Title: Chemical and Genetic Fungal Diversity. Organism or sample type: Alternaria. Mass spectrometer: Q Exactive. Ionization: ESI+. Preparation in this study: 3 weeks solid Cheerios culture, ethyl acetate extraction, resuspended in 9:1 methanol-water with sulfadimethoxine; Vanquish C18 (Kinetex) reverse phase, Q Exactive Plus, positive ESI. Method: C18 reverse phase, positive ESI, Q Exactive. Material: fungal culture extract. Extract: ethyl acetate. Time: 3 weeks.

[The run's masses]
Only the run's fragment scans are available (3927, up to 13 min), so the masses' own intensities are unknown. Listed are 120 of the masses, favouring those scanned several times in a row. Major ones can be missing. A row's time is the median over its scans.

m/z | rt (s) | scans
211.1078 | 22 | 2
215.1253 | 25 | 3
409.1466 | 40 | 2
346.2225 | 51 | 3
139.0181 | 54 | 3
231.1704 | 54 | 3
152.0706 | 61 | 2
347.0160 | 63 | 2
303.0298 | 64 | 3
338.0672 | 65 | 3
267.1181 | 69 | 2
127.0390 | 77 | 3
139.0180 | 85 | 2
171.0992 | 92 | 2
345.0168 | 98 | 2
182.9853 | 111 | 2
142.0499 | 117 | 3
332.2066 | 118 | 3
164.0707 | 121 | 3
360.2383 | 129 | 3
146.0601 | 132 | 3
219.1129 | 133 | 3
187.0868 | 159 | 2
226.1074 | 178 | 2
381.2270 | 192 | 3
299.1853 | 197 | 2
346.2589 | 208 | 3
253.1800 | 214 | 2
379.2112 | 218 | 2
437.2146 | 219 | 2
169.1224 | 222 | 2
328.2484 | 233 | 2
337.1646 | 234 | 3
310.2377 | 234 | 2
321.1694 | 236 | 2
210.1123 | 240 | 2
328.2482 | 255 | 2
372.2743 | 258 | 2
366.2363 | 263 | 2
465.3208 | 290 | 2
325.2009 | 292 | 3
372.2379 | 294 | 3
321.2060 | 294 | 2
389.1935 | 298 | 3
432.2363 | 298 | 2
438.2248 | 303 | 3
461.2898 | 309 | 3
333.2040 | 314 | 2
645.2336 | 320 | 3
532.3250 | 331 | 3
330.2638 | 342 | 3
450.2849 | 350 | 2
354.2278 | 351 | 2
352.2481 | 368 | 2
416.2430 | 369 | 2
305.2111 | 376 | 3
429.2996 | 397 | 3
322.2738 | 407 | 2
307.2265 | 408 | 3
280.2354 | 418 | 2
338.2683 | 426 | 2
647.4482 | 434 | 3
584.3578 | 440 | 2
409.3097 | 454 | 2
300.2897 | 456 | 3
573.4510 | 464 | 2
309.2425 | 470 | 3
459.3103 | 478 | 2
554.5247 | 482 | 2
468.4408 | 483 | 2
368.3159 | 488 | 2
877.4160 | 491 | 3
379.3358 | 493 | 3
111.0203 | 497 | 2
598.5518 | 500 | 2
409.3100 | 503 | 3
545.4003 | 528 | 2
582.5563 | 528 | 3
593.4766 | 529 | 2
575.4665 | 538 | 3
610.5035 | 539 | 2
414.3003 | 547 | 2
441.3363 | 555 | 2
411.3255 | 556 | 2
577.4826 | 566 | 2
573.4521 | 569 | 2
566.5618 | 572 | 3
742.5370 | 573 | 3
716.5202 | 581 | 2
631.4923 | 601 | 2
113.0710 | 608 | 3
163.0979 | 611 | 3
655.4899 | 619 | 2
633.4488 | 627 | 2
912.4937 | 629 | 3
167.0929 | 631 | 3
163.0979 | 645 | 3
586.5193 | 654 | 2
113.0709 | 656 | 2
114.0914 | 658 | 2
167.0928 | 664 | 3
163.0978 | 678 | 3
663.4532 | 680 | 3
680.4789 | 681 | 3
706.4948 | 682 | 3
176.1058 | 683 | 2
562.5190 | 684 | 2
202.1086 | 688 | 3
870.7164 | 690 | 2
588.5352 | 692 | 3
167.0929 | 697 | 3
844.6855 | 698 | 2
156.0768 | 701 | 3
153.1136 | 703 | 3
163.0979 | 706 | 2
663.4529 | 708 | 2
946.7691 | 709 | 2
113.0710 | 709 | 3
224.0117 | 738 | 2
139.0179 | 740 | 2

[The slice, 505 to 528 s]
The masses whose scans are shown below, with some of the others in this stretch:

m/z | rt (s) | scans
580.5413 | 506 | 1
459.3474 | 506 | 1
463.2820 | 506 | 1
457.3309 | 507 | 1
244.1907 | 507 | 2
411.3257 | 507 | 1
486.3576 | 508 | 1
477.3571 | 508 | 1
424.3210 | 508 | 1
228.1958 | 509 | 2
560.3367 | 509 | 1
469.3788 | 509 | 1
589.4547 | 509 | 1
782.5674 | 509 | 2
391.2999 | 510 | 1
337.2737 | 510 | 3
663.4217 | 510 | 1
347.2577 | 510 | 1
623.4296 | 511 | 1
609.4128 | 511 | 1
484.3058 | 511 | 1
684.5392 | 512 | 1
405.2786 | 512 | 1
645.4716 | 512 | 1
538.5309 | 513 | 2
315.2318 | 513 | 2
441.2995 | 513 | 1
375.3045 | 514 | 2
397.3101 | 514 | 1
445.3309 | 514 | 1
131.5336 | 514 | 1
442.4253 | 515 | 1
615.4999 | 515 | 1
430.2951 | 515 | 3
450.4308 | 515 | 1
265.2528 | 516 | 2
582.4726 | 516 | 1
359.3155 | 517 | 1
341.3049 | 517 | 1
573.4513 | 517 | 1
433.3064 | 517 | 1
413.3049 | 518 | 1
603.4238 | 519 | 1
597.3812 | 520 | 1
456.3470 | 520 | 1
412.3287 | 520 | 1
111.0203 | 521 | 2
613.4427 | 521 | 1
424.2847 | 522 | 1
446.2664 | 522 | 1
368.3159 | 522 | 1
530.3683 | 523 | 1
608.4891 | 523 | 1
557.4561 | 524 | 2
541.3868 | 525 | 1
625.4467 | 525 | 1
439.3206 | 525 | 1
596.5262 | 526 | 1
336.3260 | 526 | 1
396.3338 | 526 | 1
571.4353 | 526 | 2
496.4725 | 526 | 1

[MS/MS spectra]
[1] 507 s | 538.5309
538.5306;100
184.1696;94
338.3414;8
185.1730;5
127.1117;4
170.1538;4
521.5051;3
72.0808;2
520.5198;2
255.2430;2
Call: Likely formula C33H67N3O2 ([M+H]+, ion C33H68N3O2+). Likely class: Fatty Acyls.
Possible structures for C33H67N3O2 [M+H]+ (probability): CCCCCCCCCCCCCCCCCC(=O)NCCCCNCCCNC(=O)CCCCCCC (in silico) 18%; other 82%
Assigned peaks: m/z 538.5306 precursor; m/z 338.3414 C22H44NO+; m/z 184.1696 C11H22NO+; m/z 170.1538 C10H20NO+; m/z 127.1117 C8H15O+

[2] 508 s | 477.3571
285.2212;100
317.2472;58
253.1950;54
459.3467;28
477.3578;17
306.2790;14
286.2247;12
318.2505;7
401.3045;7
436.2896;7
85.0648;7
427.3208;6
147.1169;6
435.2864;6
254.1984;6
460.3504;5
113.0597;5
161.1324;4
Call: Ion formula C29H49O5+; adduct and structure open.
Assigned peaks: m/z 477.3578 precursor; m/z 459.3467 C29H47O4+ (H2O lost); m/z 427.3208 C28H43O3+; m/z 401.3045 C26H41O3+ (C3H8O2 lost); m/z 317.2472 C21H33O2+ (C8H16O3 lost); m/z 285.2212 C20H29O+ (C9H20O4 lost); m/z 253.1950 C19H25+; m/z 113.0597 C6H9O2+; m/z 85.0648 C5H9O+

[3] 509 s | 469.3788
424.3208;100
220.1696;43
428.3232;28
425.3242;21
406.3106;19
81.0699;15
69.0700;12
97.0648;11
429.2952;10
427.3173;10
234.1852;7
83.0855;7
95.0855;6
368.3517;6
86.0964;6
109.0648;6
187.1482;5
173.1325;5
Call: Likely formula C30H48N2O2 ([M+H]+, ion C30H49N2O2+).
Assigned peaks: m/z 424.3208 C28H42NO2+ (C2H7N lost); m/z 406.3106 C28H40NO+; m/z 234.1852 C15H24NO+; m/z 220.1696 C14H22NO+; m/z 187.1482 C14H19+; m/z 173.1325 C13H17+; m/z 109.0648 C7H9O+; m/z 97.0648 C6H9O+; m/z 95.0855 C7H11+; m/z 86.0964 C5H12N+; m/z 83.0855 C6H11+; m/z 81.0699 C6H9+; m/z 69.0700 C5H9+

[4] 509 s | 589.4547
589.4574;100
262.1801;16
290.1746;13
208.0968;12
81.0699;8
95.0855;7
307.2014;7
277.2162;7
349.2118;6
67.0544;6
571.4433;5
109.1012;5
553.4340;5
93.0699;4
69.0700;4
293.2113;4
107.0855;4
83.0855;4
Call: Losses from the precursor: H2O to 571.4433, 2 H2O to 553.4340. Small ions: 109.1012 C8H13+, 107.0855 C8H11+, 95.0855 C7H11+, 93.0699 C7H9+, 83.0855 C6H11+, 81.0699 C6H9+, 69.0700 C5H9+, 67.0544 C5H7+. Ranked ion formulas (unconfirmed): C30H61N4O7+, score 0.09. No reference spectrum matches.

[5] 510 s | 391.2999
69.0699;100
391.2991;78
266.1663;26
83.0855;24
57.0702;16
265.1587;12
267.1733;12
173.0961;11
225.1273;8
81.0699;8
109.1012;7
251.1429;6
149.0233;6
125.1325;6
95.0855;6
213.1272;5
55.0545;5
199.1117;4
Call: Ion formula probably C28H39O+. This ion alone may not settle the call.
Assigned peaks: m/z 391.2991 precursor; m/z 266.1663 C19H22O+•; m/z 265.1587 C19H21O+ (C9H18 lost); m/z 251.1429 C18H19O+ (C10H20 lost); m/z 225.1273 C16H17O+ (C12H22 lost); m/z 213.1272 C15H17O+ (C13H22 lost); m/z 173.0961 C12H13O+; m/z 125.1325 C9H17+; m/z 109.1012 C8H13+; m/z 95.0855 C7H11+; m/z 83.0855 C6H11+; m/z 81.0699 C6H9+; m/z 69.0699 C5H9+; m/z 57.0702 C4H9+; m/z 55.0545 C4H7+

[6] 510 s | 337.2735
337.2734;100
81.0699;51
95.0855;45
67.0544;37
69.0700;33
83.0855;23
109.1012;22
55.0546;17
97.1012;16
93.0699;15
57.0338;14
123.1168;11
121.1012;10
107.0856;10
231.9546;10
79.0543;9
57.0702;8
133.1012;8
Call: A weak lead: MG 18:2, C21H38O4, [M+H-H2O]+.
Assigned peaks: m/z 337.2734 precursor; m/z 123.1168 C9H15+; m/z 109.1012 C8H13+; m/z 107.0856 C8H11+; m/z 97.1012 C7H13+; m/z 95.0855 C7H11+; m/z 93.0699 C7H9+; m/z 83.0855 C6H11+; m/z 81.0699 C6H9+; m/z 79.0543 C6H7+; m/z 69.0700 C5H9+; m/z 67.0544 C5H7+; m/z 57.0702 C4H9+; m/z 57.0338 C3H5O+; m/z 55.0546 C4H7+

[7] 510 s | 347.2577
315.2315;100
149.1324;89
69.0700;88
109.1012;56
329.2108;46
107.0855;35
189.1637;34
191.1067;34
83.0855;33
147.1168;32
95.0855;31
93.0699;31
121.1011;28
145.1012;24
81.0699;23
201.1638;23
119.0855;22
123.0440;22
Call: Likely formula C22H34O3 ([M+H]+, ion C22H35O3+).
Possible structures for C22H34O3 [M+H]+ (probability): Volemolide, COC12CCC3(C)C(CCC3C(C)C=CC(C)C(C)C)C1=CC(=O)O2 43%; COC(=O)C1=CC(=O)CCC2(C)C1CCC2C(C)C=CC(C)C(C)C 6%; Demethylincisterol A5, CC(=CC(C)C1CCC2C3=CC(=O)OC3(O)CCC21C)C(C)C(C)C 4%; other 47%
Assigned peaks: m/z 315.2315 C21H31O2+ (CH4O lost); m/z 201.1638 C15H21+ (C7H14O3 lost); m/z 191.1067 C12H15O2+ (C10H20O lost); m/z 189.1637 C14H21+ (C8H14O3 lost); m/z 149.1324 C11H17+ (C11H18O3 lost); m/z 145.1012 C11H13+; m/z 123.0440 C7H7O2+; m/z 119.0855 C9H11+; m/z 109.1012 C8H13+; m/z 107.0855 C8H11+; m/z 95.0855 C7H11+; m/z 93.0699 C7H9+; m/z 83.0855 C6H11+; m/z 81.0699 C6H9+; m/z 69.0700 C5H9+

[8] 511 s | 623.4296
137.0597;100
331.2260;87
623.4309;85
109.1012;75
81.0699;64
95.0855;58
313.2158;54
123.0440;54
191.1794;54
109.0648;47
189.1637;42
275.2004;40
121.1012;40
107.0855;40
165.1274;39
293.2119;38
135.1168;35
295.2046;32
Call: Ion formula probably C39H59O6+.
Assigned peaks: m/z 623.4309 precursor; m/z 331.2260 C21H31O3+; m/z 313.2158 C21H29O2+; m/z 293.2119 C18H29O3+; m/z 275.2004 C18H27O2+; m/z 191.1794 C14H23+; m/z 189.1637 C14H21+; m/z 165.1274 C11H17O+; m/z 137.0597 C8H9O2+; m/z 123.0440 C7H7O2+; m/z 109.1012 C8H13+; m/z 109.0648 C7H9O+; m/z 107.0855 C8H11+; m/z 95.0855 C7H11+; m/z 81.0699 C6H9+

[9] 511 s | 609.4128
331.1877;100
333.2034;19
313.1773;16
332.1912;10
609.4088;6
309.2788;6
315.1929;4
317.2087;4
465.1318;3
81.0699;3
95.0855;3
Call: Ion formula probably C36H58NaO6+.
Assigned peaks: m/z 609.4088 precursor; m/z 333.2034 C18H30NaO4+; m/z 331.1877 C18H28NaO4+; m/z 317.2087 C18H30NaO3+; m/z 315.1929 C18H28NaO3+; m/z 313.1773 C18H26NaO3+; m/z 309.2788 C20H37O2+

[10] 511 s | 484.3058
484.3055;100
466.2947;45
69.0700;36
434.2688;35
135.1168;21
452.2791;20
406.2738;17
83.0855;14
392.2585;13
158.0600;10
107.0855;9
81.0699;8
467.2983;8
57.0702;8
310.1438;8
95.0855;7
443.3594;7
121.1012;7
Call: Ion formula C29H42NO5+; adduct and structure open.
Assigned peaks: m/z 484.3055 precursor; m/z 466.2947 C29H40NO4+ (H2O lost); m/z 452.2791 C28H38NO4+ (CH4O lost); m/z 434.2688 C28H36NO3+; m/z 406.2738 C27H36NO2+ (C2H6O3 lost); m/z 392.2585 C26H34NO2+ (C3H8O3 lost); m/z 310.1438 C19H20NO3+ (C10H22O2 lost); m/z 158.0600 C10H8NO+; m/z 107.0855 C8H11+; m/z 95.0855 C7H11+; m/z 83.0855 C6H11+; m/z 81.0699 C6H9+; m/z 69.0700 C5H9+; m/z 57.0702 C4H9+

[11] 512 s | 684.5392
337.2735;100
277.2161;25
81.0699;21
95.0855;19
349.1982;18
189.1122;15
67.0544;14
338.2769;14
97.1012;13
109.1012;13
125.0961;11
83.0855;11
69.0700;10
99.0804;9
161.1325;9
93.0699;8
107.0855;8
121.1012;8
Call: Ion formula probably C39H74NO8+. This scan alone may not settle the call.
Assigned peaks: m/z 337.2735 C21H37O3+; m/z 277.2161 C18H29O2+; m/z 189.1122 C9H17O4+; m/z 161.1325 C12H17+; m/z 125.0961 C8H13O+; m/z 109.1012 C8H13+; m/z 107.0855 C8H11+; m/z 99.0804 C6H11O+; m/z 97.1012 C7H13+; m/z 95.0855 C7H11+; m/z 93.0699 C7H9+; m/z 83.0855 C6H11+; m/z 81.0699 C6H9+; m/z 69.0700 C5H9+; m/z 67.0544 C5H7+

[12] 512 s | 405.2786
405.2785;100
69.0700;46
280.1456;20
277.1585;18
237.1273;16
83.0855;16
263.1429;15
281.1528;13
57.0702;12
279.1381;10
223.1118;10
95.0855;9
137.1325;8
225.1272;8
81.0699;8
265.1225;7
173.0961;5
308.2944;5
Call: Ion formula probably C28H37O2+.
Assigned peaks: m/z 405.2785 precursor; m/z 281.1528 C19H21O2+ (C9H16 lost); m/z 280.1456 C19H20O2+•; m/z 279.1381 C19H19O2+ (C9H18 lost); m/z 277.1585 C20H21O+ (C8H16O lost); m/z 265.1225 C18H17O2+ (C10H20 lost); m/z 263.1429 C19H19O+ (C9H18O lost); m/z 237.1273 C17H17O+ (C11H20O lost); m/z 225.1272 C16H17O+ (C12H20O lost); m/z 223.1118 C16H15O+ (C12H22O lost); m/z 173.0961 C12H13O+; m/z 137.1325 C10H17+; m/z 95.0855 C7H11+; m/z 83.0855 C6H11+; m/z 81.0699 C6H9+; m/z 69.0700 C5H9+; m/z 57.0702 C4H9+

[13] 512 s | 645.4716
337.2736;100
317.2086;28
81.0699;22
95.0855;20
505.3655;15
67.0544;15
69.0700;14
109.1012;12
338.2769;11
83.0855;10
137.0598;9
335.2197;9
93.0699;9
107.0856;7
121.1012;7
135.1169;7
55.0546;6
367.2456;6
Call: Ion formula probably C39H65O7+.
Assigned peaks: m/z 337.2736 C21H37O3+; m/z 137.0598 C8H9O2+; m/z 109.1012 C8H13+; m/z 107.0856 C8H11+; m/z 95.0855 C7H11+; m/z 93.0699 C7H9+; m/z 83.0855 C6H11+; m/z 81.0699 C6H9+; m/z 69.0700 C5H9+; m/z 67.0544 C5H7+; m/z 55.0546 C4H7+

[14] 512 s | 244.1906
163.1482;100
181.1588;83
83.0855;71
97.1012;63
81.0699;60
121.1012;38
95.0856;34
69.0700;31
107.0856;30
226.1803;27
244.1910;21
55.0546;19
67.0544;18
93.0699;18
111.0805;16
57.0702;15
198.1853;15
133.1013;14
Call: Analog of Brassylic acid (O=C(O)CCCCCCCCCCCC(=O)O); mass difference -0.9840, +HN -O. Ion C13H26NO3+, neutral C13H25NO3. Reads as O replaced by NH (such as acid to amide). The formula is firmer than the structure.
Assigned peaks: m/z 244.1910 precursor; m/z 226.1803 C13H24NO2+ (H2O lost); m/z 198.1853 C12H24NO+ (CH2O2 lost); m/z 181.1588 C12H21O+ (CH5NO2 lost); m/z 163.1482 C12H19+; m/z 111.0805 C7H11O+ (C6H15NO2 lost); m/z 107.0856 C8H11+; m/z 97.1012 C7H13+ (C6H13NO3 lost); m/z 95.0856 C7H11+ (C6H15NO3 lost); m/z 93.0699 C7H9+; m/z 83.0855 C6H11+ (C7H15NO3 lost); m/z 81.0699 C6H9+ (C7H17NO3 lost); m/z 69.0700 C5H9+ (C8H17NO3 lost); m/z 67.0544 C5H7+ (C8H19NO3 lost); m/z 57.0702 C4H9+ (C9H17NO3 lost); m/z 55.0546 C4H7+ (C9H19NO3 lost)

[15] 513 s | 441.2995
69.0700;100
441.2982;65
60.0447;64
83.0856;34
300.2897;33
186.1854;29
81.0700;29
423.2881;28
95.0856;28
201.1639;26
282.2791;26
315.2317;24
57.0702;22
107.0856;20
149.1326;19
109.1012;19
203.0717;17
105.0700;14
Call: Ion formula probably C28H41O4+.
Assigned peaks: m/z 441.2982 precursor; m/z 315.2317 C21H31O2+ (C7H10O2 lost); m/z 201.1639 C15H21+; m/z 149.1326 C11H17+; m/z 109.1012 C8H13+; m/z 107.0856 C8H11+; m/z 105.0700 C8H9+; m/z 95.0856 C7H11+; m/z 83.0856 C6H11+; m/z 81.0700 C6H9+; m/z 69.0700 C5H9+; m/z 57.0702 C4H9+

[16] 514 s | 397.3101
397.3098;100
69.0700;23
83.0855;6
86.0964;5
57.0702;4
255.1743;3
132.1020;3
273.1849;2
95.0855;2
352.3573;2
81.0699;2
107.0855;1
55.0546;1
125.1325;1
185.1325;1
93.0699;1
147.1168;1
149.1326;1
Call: Level 4: C27H41O2+.
Assigned peaks: m/z 397.3098 precursor; m/z 273.1849 C18H25O2+ (C9H16 lost); m/z 255.1743 C18H23O+ (C9H18O lost); m/z 185.1325 C14H17+; m/z 149.1326 C11H17+; m/z 125.1325 C9H17+; m/z 107.0855 C8H11+; m/z 95.0855 C7H11+; m/z 93.0699 C7H9+; m/z 83.0855 C6H11+; m/z 81.0699 C6H9+; m/z 69.0700 C5H9+; m/z 57.0702 C4H9+; m/z 55.0546 C4H7+

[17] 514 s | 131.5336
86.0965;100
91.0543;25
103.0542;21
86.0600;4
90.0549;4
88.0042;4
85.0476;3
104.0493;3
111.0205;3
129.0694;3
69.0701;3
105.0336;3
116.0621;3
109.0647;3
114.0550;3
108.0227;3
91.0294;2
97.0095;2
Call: Formula: undetermined. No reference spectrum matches.

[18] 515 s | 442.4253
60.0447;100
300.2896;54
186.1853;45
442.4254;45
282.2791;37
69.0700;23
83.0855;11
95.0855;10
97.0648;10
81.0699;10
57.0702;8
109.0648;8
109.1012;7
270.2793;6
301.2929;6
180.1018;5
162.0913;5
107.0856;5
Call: A weak lead: Cer 27:0;O2, C27H55NO3, [M+H]+.
Assigned peaks: m/z 442.4254 precursor; m/z 300.2896 C18H38NO2+ (C9H18O lost); m/z 282.2791 C18H36NO+ (C9H20O2 lost); m/z 270.2793 C17H36NO+ (C10H20O2 lost); m/z 186.1853 C11H24NO+; m/z 109.1012 C8H13+; m/z 109.0648 C7H9O+; m/z 107.0856 C8H11+; m/z 97.0648 C6H9O+; m/z 95.0855 C7H11+; m/z 83.0855 C6H11+; m/z 81.0699 C6H9+; m/z 69.0700 C5H9+; m/z 60.0447 C2H6NO+; m/z 57.0702 C4H9+

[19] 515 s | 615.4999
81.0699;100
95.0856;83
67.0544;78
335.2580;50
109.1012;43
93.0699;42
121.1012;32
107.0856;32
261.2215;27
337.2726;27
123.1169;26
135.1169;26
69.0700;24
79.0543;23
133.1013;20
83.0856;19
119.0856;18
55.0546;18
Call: Likely formula C39H66O5 ([M+H]+, ion C39H67O5+). Likely class: Glycerolipids.
Assigned peaks: m/z 335.2580 C21H35O3+; m/z 261.2215 C18H29O+; m/z 123.1169 C9H15+; m/z 119.0856 C9H11+; m/z 109.1012 C8H13+; m/z 107.0856 C8H11+; m/z 95.0856 C7H11+; m/z 93.0699 C7H9+; m/z 83.0856 C6H11+; m/z 81.0699 C6H9+; m/z 79.0543 C6H7+; m/z 69.0700 C5H9+; m/z 67.0544 C5H7+; m/z 55.0546 C4H7+

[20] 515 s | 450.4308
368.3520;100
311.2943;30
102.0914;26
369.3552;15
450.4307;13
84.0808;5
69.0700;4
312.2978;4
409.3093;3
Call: Ion formula C29H56NO2+; adduct and structure open.
Assigned peaks: m/z 450.4307 precursor; m/z 368.3520 C23H46NO2+ (C6H10 lost); m/z 311.2943 C20H39O2+ (C9H17N lost); m/z 102.0914 C5H12NO+; m/z 84.0808 C5H10N+

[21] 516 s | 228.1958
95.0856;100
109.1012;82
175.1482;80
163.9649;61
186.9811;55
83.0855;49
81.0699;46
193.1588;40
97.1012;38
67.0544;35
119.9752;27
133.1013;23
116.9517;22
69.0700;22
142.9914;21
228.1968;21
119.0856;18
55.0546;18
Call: Ion formula C13H26NO2+; adduct and structure open.
Assigned peaks: m/z 228.1968 precursor; m/z 193.1588 C13H21O+ (H2O + NH3 lost); m/z 175.1482 C13H19+ (2 H2O + NH3 lost); m/z 119.0856 C9H11+; m/z 109.1012 C8H13+ (C5H13NO2 lost); m/z 97.1012 C7H13+ (C6H13NO2 lost); m/z 95.0856 C7H11+ (C6H15NO2 lost); m/z 83.0855 C6H11+ (C7H15NO2 lost); m/z 81.0699 C6H9+ (C7H17NO2 lost); m/z 69.0700 C5H9+ (C8H17NO2 lost); m/z 67.0544 C5H7+ (C8H19NO2 lost); m/z 55.0546 C4H7+ (C9H19NO2 lost)

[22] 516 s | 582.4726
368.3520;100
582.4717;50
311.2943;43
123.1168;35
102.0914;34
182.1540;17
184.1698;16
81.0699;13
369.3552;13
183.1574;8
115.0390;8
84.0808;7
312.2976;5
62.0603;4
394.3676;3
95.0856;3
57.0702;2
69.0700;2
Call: Ion formula C34H64NO6+; adduct and structure open.
Assigned peaks: m/z 582.4717 precursor; m/z 368.3520 C23H46NO2+; m/z 311.2943 C20H39O2+; m/z 184.1698 C11H22NO+; m/z 182.1540 C11H20NO+; m/z 123.1168 C9H15+; m/z 115.0390 C5H7O3+; m/z 102.0914 C5H12NO+; m/z 84.0808 C5H10N+; m/z 81.0699 C6H9+

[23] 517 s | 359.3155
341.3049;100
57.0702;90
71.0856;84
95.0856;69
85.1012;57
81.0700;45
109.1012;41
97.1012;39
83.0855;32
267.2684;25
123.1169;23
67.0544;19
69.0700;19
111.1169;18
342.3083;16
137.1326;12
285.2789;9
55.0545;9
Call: Likely formula C21H42O4 ([M+H]+, ion C21H43O4+). Likely class: Glycerolipids.
Assigned peaks: m/z 341.3049 C21H41O3+ (H2O lost); m/z 285.2789 C18H37O2+ (C3H6O2 lost); m/z 267.2684 C18H35O+ (C3H8O3 lost); m/z 137.1326 C10H17+; m/z 123.1169 C9H15+; m/z 111.1169 C8H15+; m/z 109.1012 C8H13+; m/z 97.1012 C7H13+; m/z 95.0856 C7H11+; m/z 85.1012 C6H13+; m/z 83.0855 C6H11+; m/z 81.0700 C6H9+; m/z 71.0856 C5H11+; m/z 69.0700 C5H9+; m/z 67.0544 C5H7+; m/z 57.0702 C4H9+; m/z 55.0545 C4H7+

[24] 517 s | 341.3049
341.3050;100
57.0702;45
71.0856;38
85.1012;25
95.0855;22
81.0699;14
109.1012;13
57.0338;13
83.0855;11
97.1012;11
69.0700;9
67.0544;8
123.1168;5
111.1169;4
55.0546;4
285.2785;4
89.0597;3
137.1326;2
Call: Elutes with scan 23, and together they fit one molecule, C21H42O4, as [M+H]+ there and [M+H-H2O]+ here. The ion is then C21H41O3+.
Assigned peaks: m/z 341.3050 precursor; m/z 285.2785 C18H37O2+ (C3H4O lost); m/z 137.1326 C10H17+; m/z 123.1168 C9H15+; m/z 111.1169 C8H15+; m/z 109.1012 C8H13+; m/z 97.1012 C7H13+; m/z 95.0855 C7H11+; m/z 85.1012 C6H13+; m/z 83.0855 C6H11+; m/z 81.0699 C6H9+; m/z 71.0856 C5H11+; m/z 69.0700 C5H9+; m/z 67.0544 C5H7+; m/z 57.0702 C4H9+; m/z 57.0338 C3H5O+; m/z 55.0546 C4H7+

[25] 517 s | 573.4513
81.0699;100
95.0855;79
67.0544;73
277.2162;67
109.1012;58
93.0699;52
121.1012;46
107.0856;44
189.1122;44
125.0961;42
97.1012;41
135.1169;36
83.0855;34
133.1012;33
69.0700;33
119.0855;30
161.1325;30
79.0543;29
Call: Ion formula probably C36H61O5+.
Assigned peaks: m/z 277.2162 C18H29O2+; m/z 189.1122 C9H17O4+; m/z 161.1325 C12H17+; m/z 125.0961 C8H13O+; m/z 119.0855 C9H11+; m/z 109.1012 C8H13+; m/z 107.0856 C8H11+; m/z 97.1012 C7H13+; m/z 95.0855 C7H11+; m/z 93.0699 C7H9+; m/z 83.0855 C6H11+; m/z 81.0699 C6H9+; m/z 79.0543 C6H7+; m/z 69.0700 C5H9+; m/z 67.0544 C5H7+

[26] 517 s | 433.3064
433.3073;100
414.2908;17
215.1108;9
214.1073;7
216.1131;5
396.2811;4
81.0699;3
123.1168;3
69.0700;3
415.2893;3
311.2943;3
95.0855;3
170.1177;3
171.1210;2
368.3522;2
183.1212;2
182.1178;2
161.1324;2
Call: Ion formula C25H41N2O4+; adduct and structure open. This ion alone may not settle the call.

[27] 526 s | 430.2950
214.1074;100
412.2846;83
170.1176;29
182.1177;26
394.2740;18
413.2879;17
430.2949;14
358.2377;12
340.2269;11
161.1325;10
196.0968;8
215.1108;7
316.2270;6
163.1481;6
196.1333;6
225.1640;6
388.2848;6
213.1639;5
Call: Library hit: CCC(C)c1c(O)c(C(=O)C2C3C(C)CC(C)CC3C=CC2C2(C)OC2C)c(O)n1C; C26H39NO4; [M+H]+.
Assigned peaks: m/z 430.2949 precursor; m/z 412.2846 C26H38NO3+ (H2O lost); m/z 394.2740 C26H36NO2+ (2 H2O lost); m/z 388.2848 C24H38NO3+ (C2H2O lost); m/z 358.2377 C22H32NO3+ from *C1C=CC2CC(C)CC(C)C2C1C(=O)c1c(O)c(C(C)CC)n(C)c1O; m/z 340.2269 C22H30NO2+ (C4H10O2 lost); m/z 316.2270 C20H30NO2+ (C6H10O2 lost); m/z 225.1640 C17H21+; m/z 214.1074 C10H16NO4+; m/z 213.1639 C16H21+; m/z 196.1333 C11H18NO2+; m/z 196.0968 C10H14NO3+ from *C(=O)c1c(O)c(C(C)CC)n(C)c1O; m/z 182.1177 C10H16NO2+; m/z 170.1176 C9H16NO2+ from *c1c(O)c(C(C)CC)n(C)c1O; m/z 163.1481 C12H19+; m/z 161.1325 C12H17+

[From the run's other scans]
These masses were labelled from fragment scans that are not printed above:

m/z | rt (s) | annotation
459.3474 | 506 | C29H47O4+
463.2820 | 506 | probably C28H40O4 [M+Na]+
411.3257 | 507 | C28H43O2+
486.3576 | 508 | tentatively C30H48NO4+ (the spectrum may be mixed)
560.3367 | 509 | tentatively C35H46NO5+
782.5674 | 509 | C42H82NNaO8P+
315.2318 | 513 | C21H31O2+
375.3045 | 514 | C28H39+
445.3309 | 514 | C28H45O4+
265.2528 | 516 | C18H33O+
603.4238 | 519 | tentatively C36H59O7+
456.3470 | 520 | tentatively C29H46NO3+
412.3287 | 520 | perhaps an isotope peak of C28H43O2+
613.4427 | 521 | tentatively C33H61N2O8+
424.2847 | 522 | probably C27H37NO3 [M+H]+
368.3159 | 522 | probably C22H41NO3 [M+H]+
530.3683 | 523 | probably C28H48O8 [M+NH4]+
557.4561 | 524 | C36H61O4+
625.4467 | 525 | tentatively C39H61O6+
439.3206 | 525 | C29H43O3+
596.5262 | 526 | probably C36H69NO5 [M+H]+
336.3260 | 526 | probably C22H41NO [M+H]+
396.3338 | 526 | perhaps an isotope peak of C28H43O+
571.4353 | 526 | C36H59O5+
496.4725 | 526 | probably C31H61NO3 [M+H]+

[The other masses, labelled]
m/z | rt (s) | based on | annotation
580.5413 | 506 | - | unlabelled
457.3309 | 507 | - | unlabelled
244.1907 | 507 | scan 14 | C13H26NO3+
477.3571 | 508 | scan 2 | C29H49O5+
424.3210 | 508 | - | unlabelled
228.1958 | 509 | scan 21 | C13H26NO2+
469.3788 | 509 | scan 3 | probably C30H48N2O2 [M+H]+
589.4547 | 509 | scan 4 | unlabelled
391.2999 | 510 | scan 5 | tentatively C28H39O+
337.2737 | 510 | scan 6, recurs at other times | tentatively MG 18:2, C21H38O4 [M+H-H2O]+ (perhaps background, or a peak's tail)
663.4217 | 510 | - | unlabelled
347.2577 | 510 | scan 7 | probably C22H34O3 [M+H]+
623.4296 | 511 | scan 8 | tentatively C39H59O6+
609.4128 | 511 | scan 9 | tentatively C36H58NaO6+
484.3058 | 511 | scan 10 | C29H42NO5+
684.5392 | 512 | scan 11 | tentatively C39H74NO8+
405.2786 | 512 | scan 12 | tentatively C28H37O2+
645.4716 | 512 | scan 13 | tentatively C39H65O7+
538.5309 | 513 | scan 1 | probably C33H67N3O2 [M+H]+
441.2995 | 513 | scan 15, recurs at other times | tentatively C28H41O4+ (perhaps background, or a peak's tail)
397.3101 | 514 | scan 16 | C27H41O2+
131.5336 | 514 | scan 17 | unlabelled
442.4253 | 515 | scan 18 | tentatively Cer 27:0;O2, C27H55NO3 [M+H]+
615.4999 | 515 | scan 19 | probably C39H66O5 [M+H]+
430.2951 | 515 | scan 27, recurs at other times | putatively CCC(C)c1c(O)c(C(=O)C2C3C(C)CC(C)CC3C=CC2C2(C)OC2C)c(O)n1C, C26H39NO4 [M+H]+ (perhaps background, or a peak's tail)
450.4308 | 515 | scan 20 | C29H56NO2+
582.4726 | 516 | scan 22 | C34H64NO6+
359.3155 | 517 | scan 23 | probably C21H42O4 [M+H]+
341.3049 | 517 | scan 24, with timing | probably [M+H-H2O]+ of the molecule that gives 359.3155 (C21H42O4)
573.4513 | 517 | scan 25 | tentatively C36H61O5+
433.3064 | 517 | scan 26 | probably C25H41N2O4+
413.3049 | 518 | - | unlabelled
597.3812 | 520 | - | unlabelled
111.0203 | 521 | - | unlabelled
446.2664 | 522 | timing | probably [M+Na]+ of the molecule that gives 424.2847 (C27H37NO3)
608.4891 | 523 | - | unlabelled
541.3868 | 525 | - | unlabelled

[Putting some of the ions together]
- At 517 s, 2 masses probably come from one molecule, C21H42O4: 359.3155 [M+H]+ and 341.3049 [M+H-H2O]+.
- At 522 s, 2 masses probably come from one molecule, C27H37NO3: 424.2847 [M+H]+ and 446.2664 [M+Na]+.